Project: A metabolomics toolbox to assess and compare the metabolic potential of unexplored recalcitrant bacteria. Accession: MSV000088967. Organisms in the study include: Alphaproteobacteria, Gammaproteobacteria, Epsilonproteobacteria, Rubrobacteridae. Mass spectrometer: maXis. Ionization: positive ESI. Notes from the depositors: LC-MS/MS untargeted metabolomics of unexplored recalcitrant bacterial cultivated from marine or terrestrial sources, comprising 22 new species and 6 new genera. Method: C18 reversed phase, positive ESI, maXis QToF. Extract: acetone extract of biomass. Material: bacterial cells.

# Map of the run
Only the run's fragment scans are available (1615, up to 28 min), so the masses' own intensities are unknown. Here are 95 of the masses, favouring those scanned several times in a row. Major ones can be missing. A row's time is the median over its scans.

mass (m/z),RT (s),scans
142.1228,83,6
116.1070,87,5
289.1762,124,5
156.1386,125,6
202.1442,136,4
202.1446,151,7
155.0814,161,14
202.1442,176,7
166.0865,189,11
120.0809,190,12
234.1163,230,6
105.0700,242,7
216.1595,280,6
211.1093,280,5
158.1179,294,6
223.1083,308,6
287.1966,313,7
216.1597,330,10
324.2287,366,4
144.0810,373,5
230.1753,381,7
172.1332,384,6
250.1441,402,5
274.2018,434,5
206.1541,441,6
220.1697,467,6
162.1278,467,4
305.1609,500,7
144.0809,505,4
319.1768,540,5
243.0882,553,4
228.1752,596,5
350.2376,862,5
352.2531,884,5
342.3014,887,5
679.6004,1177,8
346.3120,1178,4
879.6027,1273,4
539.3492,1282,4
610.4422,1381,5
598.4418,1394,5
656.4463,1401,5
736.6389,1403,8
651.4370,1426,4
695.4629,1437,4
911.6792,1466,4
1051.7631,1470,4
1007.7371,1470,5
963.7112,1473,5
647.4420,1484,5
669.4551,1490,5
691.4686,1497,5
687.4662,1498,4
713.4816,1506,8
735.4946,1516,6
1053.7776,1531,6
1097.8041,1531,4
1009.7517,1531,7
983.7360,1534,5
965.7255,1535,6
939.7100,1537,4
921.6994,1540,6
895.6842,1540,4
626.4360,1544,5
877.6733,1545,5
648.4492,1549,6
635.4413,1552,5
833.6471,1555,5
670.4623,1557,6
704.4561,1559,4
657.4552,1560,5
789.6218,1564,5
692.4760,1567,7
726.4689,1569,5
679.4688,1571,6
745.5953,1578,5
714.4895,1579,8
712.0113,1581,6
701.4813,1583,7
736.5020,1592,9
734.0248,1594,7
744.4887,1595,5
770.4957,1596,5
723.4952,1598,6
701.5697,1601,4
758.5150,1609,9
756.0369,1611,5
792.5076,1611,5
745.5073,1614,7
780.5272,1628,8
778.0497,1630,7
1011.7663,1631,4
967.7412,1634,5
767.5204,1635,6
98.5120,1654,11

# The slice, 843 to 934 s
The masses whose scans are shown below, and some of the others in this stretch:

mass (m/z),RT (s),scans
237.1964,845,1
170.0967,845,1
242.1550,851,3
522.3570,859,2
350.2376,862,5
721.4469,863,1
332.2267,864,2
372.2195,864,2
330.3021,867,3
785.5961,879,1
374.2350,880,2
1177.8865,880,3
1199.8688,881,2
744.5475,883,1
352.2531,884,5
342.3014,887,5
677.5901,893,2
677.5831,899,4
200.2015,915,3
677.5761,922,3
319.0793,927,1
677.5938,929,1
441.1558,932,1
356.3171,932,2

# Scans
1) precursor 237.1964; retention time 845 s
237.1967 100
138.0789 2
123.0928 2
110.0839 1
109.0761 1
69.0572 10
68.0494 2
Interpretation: Ion C14H25N2O+, likely [M+H]+ of C14H24N2O; structure open.
Structure candidates for C14H24N2O [M+H]+, most likely first: 2-(2,5-dimethylpyrazol-3-yl)-1-(3-ethylcyclopentyl)ethanol, CCC1CCC(C(O)Cc2cc(C)nn2C)C1: 11%; 2-(2,5-dimethylpyrazol-3-yl)-1-(4-methylcyclohexyl)ethanol, Cc1cc(CC(O)C2CCC(C)CC2)n(C)n1: 6%; 1-cycloheptyl-2-(2,5-dimethylpyrazol-3-yl)ethanol, Cc1cc(CC(O)C2CCCCCC2)n(C)n1: 4%; 2-(2,5-dimethylpyrazol-3-yl)-1-(3-methylcyclohexyl)ethanol, Cc1cc(CC(O)C2CCCC(C)C2)n(C)n1: 4%; something else: 75%
Peak assignments: 68.0494: C4H6N+; 109.0761: C6H9N2+; 123.0928: C7H11N2+; 237.1967: C14H25N2O+ precursor

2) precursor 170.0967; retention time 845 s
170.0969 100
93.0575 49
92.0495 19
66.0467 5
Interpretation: The ion is C12H12N+.
Peak assignments: 92.0495: C6H6N+ loss of C6H6; 170.0969: C12H12N+ precursor

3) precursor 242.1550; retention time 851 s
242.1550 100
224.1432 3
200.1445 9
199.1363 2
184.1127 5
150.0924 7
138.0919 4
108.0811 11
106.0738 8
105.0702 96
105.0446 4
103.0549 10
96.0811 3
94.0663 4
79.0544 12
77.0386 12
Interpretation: Level 4: C16H20NO+.
Peak assignments: 77.0386: C6H5+; 79.0544: C6H7+; 94.0663: C6H8N+; 103.0549: C8H7+; 105.0702: C8H9+; 108.0811: C7H10N+; 150.0924: C9H12NO+ loss of C7H8; 184.1127: C13H14N+ loss of C3H6O; 200.1445: C14H18N+ loss of C2H2O; 242.1550: C16H20NO+ precursor

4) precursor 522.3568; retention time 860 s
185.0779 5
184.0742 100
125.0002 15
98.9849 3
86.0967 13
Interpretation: The ion is C26H53NO7P+.
Peak assignments: 86.0967: C5H12N+; 125.0002: C2H6O4P+; 184.0742: C5H15NO4P+

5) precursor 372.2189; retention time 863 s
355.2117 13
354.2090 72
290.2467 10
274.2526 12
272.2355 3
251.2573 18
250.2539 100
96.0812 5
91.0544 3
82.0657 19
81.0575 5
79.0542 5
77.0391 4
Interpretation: The ion is C17H35NNaO4S+. This ion alone may not settle the call.

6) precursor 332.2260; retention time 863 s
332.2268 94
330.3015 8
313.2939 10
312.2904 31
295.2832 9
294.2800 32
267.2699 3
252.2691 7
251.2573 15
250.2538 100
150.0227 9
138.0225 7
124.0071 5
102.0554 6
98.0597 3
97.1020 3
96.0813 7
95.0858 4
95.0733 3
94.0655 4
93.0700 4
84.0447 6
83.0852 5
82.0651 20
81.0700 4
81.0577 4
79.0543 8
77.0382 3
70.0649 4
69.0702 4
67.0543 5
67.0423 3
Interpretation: The ion is C17H34NO3S+. This ion alone may not settle the call.
Peak assignments: 67.0543: C5H7+; 79.0543: C6H7+; 82.0651: C5H8N+; 83.0852: C6H11+; 84.0447: C4H6NO+; 95.0858: C7H11+; 96.0813: C6H10N+; 102.0554: C4H8NO2+; 124.0071: C2H6NO3S+; 138.0225: C3H8NO3S+; 150.0227: C4H8NO3S+; 250.2538: C17H32N+ loss of H2O3S; 252.2691: C17H34N+ loss of SO3; 332.2268: C17H34NO3S+ precursor

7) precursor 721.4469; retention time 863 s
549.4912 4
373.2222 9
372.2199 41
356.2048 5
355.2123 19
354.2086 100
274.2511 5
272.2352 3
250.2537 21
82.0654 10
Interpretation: Ion C34H70N2NaO8S2+, likely [2M+Na]+ of C17H35NO4S; structure open. This ion alone may not settle the call.
Peak assignments: 82.0654: C5H8N+; 250.2537: C17H32N+

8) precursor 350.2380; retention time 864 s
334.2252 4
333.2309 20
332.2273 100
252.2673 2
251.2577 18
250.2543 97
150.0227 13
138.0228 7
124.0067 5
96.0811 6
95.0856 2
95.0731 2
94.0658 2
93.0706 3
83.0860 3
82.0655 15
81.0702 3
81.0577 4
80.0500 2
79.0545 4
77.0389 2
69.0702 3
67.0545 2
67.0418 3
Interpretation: Elutes with scan 7, and together they fit one molecule, C17H35NO4S, as [2M+Na]+ there and [M+H]+ here. So this ion is probably C17H36NO4S+.
Peak assignments: 79.0545: C6H7+; 82.0655: C5H8N+; 96.0811: C6H10N+; 124.0067: C2H6NO3S+; 138.0228: C3H8NO3S+; 150.0227: C4H8NO3S+; 250.2543: C17H32N+; 332.2273: C17H34NO3S+ loss of H2O

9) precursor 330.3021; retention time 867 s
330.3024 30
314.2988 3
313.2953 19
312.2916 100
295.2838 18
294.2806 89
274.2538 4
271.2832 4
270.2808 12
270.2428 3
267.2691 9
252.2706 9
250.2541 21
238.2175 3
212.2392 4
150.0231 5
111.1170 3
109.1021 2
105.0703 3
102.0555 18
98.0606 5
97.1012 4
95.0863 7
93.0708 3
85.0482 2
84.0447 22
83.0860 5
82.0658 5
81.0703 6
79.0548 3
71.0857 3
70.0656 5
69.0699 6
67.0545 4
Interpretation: Ion C19H40NO3+, likely [M+H]+ of C19H39NO3; structure open.
Peak assignments: 67.0545: C5H7+; 69.0699: C5H9+; 70.0656: C4H8N+; 81.0703: C6H9+; 82.0658: C5H8N+; 83.0860: C6H11+; 84.0447: C4H6NO+; 95.0863: C7H11+; 98.0606: C5H8NO+; 102.0555: C4H8NO2+; 250.2541: C17H32N+; 252.2706: C17H34N+ loss of C2H6O3; 267.2691: C18H35O+ loss of CH5NO2; 270.2808: C17H36NO+ loss of C2H4O2; 294.2806: C19H36NO+ loss of 2 H2O; 312.2916: C19H38NO2+ loss of H2O; 330.3024: C19H40NO3+ precursor

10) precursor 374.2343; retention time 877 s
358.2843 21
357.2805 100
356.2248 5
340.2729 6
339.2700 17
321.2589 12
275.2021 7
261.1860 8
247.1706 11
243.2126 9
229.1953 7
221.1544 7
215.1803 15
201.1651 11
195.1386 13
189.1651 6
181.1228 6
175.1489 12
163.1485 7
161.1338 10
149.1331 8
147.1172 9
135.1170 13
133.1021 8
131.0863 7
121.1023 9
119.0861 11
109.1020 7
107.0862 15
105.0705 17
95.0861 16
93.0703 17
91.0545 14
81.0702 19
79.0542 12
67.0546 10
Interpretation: Ion C17H37NNaO4S+, likely [M+Na]+ of C17H37NO4S; structure open. Class: Organic sulfonic acids and derivatives. This ion alone may not settle the call.
Peak assignments: 67.0546: C5H7+; 79.0542: C6H7+; 81.0702: C6H9+; 91.0545: C7H7+; 93.0703: C7H9+; 95.0861: C7H11+; 105.0705: C8H9+; 107.0862: C8H11+; 109.1020: C8H13+; 119.0861: C9H11+; 121.1023: C9H13+; 131.0863: C10H11+; 133.1021: C10H13+; 135.1170: C10H15+; 147.1172: C11H15+; 149.1331: C11H17+; 161.1338: C12H17+; 163.1485: C12H19+; 175.1489: C13H19+; 181.1228: C11H17O2+; 189.1651: C14H21+; 195.1386: C12H19O2+; 201.1651: C15H21+; 215.1803: C16H23+; 243.2126: C15H31S+; 275.2021: C15H31O2S+ loss of C2H6NNaO2; 356.2248: C17H35NNaO3S+ loss of H2O

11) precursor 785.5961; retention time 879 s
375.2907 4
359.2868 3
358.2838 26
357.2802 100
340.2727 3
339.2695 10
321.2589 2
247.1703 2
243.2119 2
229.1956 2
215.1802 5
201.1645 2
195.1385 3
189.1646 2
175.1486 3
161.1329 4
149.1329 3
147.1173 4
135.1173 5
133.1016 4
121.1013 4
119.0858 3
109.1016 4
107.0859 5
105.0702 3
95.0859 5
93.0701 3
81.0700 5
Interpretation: The ion is C48H81O8+.
Peak assignments: 81.0700: C6H9+; 95.0859: C7H11+; 107.0859: C8H11+; 121.1013: C9H13+; 135.1173: C10H15+; 215.1802: C16H23+; 339.2695: C24H35O+; 357.2802: C24H37O2+; 375.2907: C24H39O3+

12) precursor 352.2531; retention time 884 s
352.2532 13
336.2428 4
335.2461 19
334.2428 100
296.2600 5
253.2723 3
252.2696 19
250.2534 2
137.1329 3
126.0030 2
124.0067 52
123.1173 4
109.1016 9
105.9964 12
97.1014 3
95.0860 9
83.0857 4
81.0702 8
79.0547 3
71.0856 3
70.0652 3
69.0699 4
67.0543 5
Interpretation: Comes out with scan 10, and together they fit one molecule, C17H37NO4S, as [M+Na]+ there and [M+H]+ here. That would make the ion C17H38NO4S+.
Peak assignments: 67.0543: C5H7+; 81.0702: C6H9+; 83.0857: C6H11+; 95.0860: C7H11+; 105.9964: C2H4NO2S+; 109.1016: C8H13+; 124.0067: C2H6NO3S+; 252.2696: C17H34N+; 334.2428: C17H36NO3S+ loss of H2O; 352.2532: C17H38NO4S+ precursor

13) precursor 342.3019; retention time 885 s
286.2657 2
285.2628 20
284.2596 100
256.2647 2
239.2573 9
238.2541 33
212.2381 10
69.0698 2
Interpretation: Ion C20H40NO3+, likely [M+H]+ of C20H39NO3; structure open.
Structure candidates for C20H39NO3 [M+H]+, most likely first: CCCCCCCCCCCCCC(NC(C)CC(C)=O)C(=O)O (in silico): 14%; something else: 86%
Peak assignments: 212.2381: C14H30N+; 238.2541: C16H32N+; 284.2596: C17H34NO2+ loss of C3H6O

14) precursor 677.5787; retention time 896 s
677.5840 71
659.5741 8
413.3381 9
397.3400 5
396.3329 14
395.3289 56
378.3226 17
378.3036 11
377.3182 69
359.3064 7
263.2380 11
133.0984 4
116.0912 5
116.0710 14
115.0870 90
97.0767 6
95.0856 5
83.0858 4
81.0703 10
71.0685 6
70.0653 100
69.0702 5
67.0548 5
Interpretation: Tentatively CCCCCCCCC=CCCCCCCCC(=O)OC(C=CCCCCCCCC)CCCCCCC(=O)NC(CCCN)C(=O)O or a related isomer (C41H76N2O5, [M+H]+).
Structure candidates for C41H76N2O5 [M+H]+, most likely first: CCCCCCCCC=CCCCCCCCC(=O)OC(C=CCCCCCCCC)CCCCCCC(=O)NC(CCCN)C(=O)O: 18%; something else: 82%
Peak assignments: 67.0548: C5H7+; 69.0702: C5H9+; 70.0653: C4H8N+; 81.0703: C6H9+; 83.0858: C6H11+; 95.0856: C7H11+; 97.0767: C5H9N2+; 115.0870: C5H11N2O+; 116.0710: C5H10NO2+; 133.0984: C5H13N2O2+; 263.2380: C18H31O+; 359.3064: C23H39N2O+; 377.3182: C23H41N2O2+; 378.3036: C23H40NO3+; 395.3289: C23H43N2O3+; 397.3400: C23H45N2O3+; 413.3381: C23H45N2O4+; 659.5741: C41H75N2O4+ loss of H2O; 677.5840: C41H77N2O5+ precursor

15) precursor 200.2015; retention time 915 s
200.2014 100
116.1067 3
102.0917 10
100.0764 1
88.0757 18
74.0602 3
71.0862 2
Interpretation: [M+H]+ of C12H25NO; probably Dodecanamide, CCCCCCCCCCCC(N)=O or a near isomer. Class: Fatty Acyls.
Peak assignments: 71.0862: C5H11+; 74.0602: C3H8NO+; 88.0757: C4H10NO+; 100.0764: C5H10NO+; 102.0917: C5H12NO+ loss of C7H14; 116.1067: C6H14NO+ loss of C6H12; 200.2014: C12H26NO+ precursor

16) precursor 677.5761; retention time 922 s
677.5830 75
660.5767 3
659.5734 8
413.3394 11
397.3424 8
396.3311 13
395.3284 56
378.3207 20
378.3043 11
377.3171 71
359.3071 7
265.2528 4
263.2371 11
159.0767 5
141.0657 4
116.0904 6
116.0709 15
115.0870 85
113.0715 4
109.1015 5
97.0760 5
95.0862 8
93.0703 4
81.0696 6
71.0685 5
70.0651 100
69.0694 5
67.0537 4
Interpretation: Small ions: 116.0709 C5H10NO2+, 115.0870 C5H11N2O+, 109.1015 C8H13+, 95.0862 C7H11+, 70.0651 C4H8N+. Formula: undetermined. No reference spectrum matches.

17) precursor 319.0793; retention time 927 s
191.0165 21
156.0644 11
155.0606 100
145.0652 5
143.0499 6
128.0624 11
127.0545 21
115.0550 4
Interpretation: Tentative composition C20H15O2S+. Some main peaks are unassigned, so the spectrum may be mixed.

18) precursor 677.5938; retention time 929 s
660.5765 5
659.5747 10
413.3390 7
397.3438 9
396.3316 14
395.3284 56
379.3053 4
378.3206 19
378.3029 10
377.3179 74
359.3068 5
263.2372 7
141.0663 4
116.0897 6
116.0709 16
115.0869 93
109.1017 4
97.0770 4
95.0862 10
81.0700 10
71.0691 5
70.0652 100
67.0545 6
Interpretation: Small ions: 116.0709 C5H10NO2+, 115.0869 C5H11N2O+, 95.0862 C7H11+, 81.0700 C6H9+, 70.0652 C4H8N+, 67.0545 C5H7+. Formula: undetermined. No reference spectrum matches.

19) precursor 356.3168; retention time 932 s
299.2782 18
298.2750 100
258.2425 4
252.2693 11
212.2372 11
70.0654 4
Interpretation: Ion C21H42NO3+, likely [M+H]+ of C21H41NO3; structure open. Class: Carboxylic acids and derivatives.
Peak assignments: 212.2372: C14H30N+; 252.2693: C17H34N+; 258.2425: C15H32NO2+ loss of C6H10O; 298.2750: C18H36NO2+ loss of C3H6O

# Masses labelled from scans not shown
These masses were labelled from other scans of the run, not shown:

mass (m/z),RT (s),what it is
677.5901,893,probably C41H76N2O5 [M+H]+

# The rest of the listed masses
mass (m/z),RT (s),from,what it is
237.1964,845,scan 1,probably C14H24N2O [M+H]+
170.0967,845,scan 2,C12H12N+
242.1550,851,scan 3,C16H20NO+
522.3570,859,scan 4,C26H53NO7P+
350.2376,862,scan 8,probably C17H35NO4S [M+H]+
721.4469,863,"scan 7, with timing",probably [2M+Na]+ of the molecule that gives 350.2376 (C17H35NO4S)
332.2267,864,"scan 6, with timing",probably [M+H-H2O]+ of the molecule that gives 350.2376 (C17H35NO4S)
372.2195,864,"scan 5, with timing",probably [M+Na]+ of the molecule that gives 350.2376 (C17H35NO4S)
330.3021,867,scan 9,probably C19H39NO3 [M+H]+
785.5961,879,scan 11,C48H81O8+
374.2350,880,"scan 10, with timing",probably [M+Na]+ of the molecule that gives 352.2531 (C17H37NO4S)
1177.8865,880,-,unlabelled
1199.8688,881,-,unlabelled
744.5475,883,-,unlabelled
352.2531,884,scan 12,probably C17H37NO4S [M+H]+
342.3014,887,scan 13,probably C20H39NO3 [M+H]+
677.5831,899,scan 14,"tentatively CCCCCCCCC=CCCCCCCCC(=O)OC(C=CCCCCCCCC)CCCCCCC(=O)NC(CCCN)C(=O)O or an isomer, C41H76N2O5 [M+H]+"
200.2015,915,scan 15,"likely Dodecanamide or an isomer, C12H25NO [M+H]+, usually a lab contaminant"
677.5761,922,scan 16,unlabelled
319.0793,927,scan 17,tentatively C20H15O2S+ (the spectrum may be mixed)
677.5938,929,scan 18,unlabelled
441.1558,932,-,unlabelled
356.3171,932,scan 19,probably C21H41NO3 [M+H]+

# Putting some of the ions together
- At 862 s, 4 masses probably come from one molecule, C17H35NO4S: 350.2376 [M+H]+, 372.2195 [M+Na]+, 332.2267 [M+H-H2O]+ and 721.4469 [2M+Na]+.
- At 884 s, 2 masses probably come from one molecule, C17H37NO4S: 352.2531 [M+H]+ and 374.2350 [M+Na]+.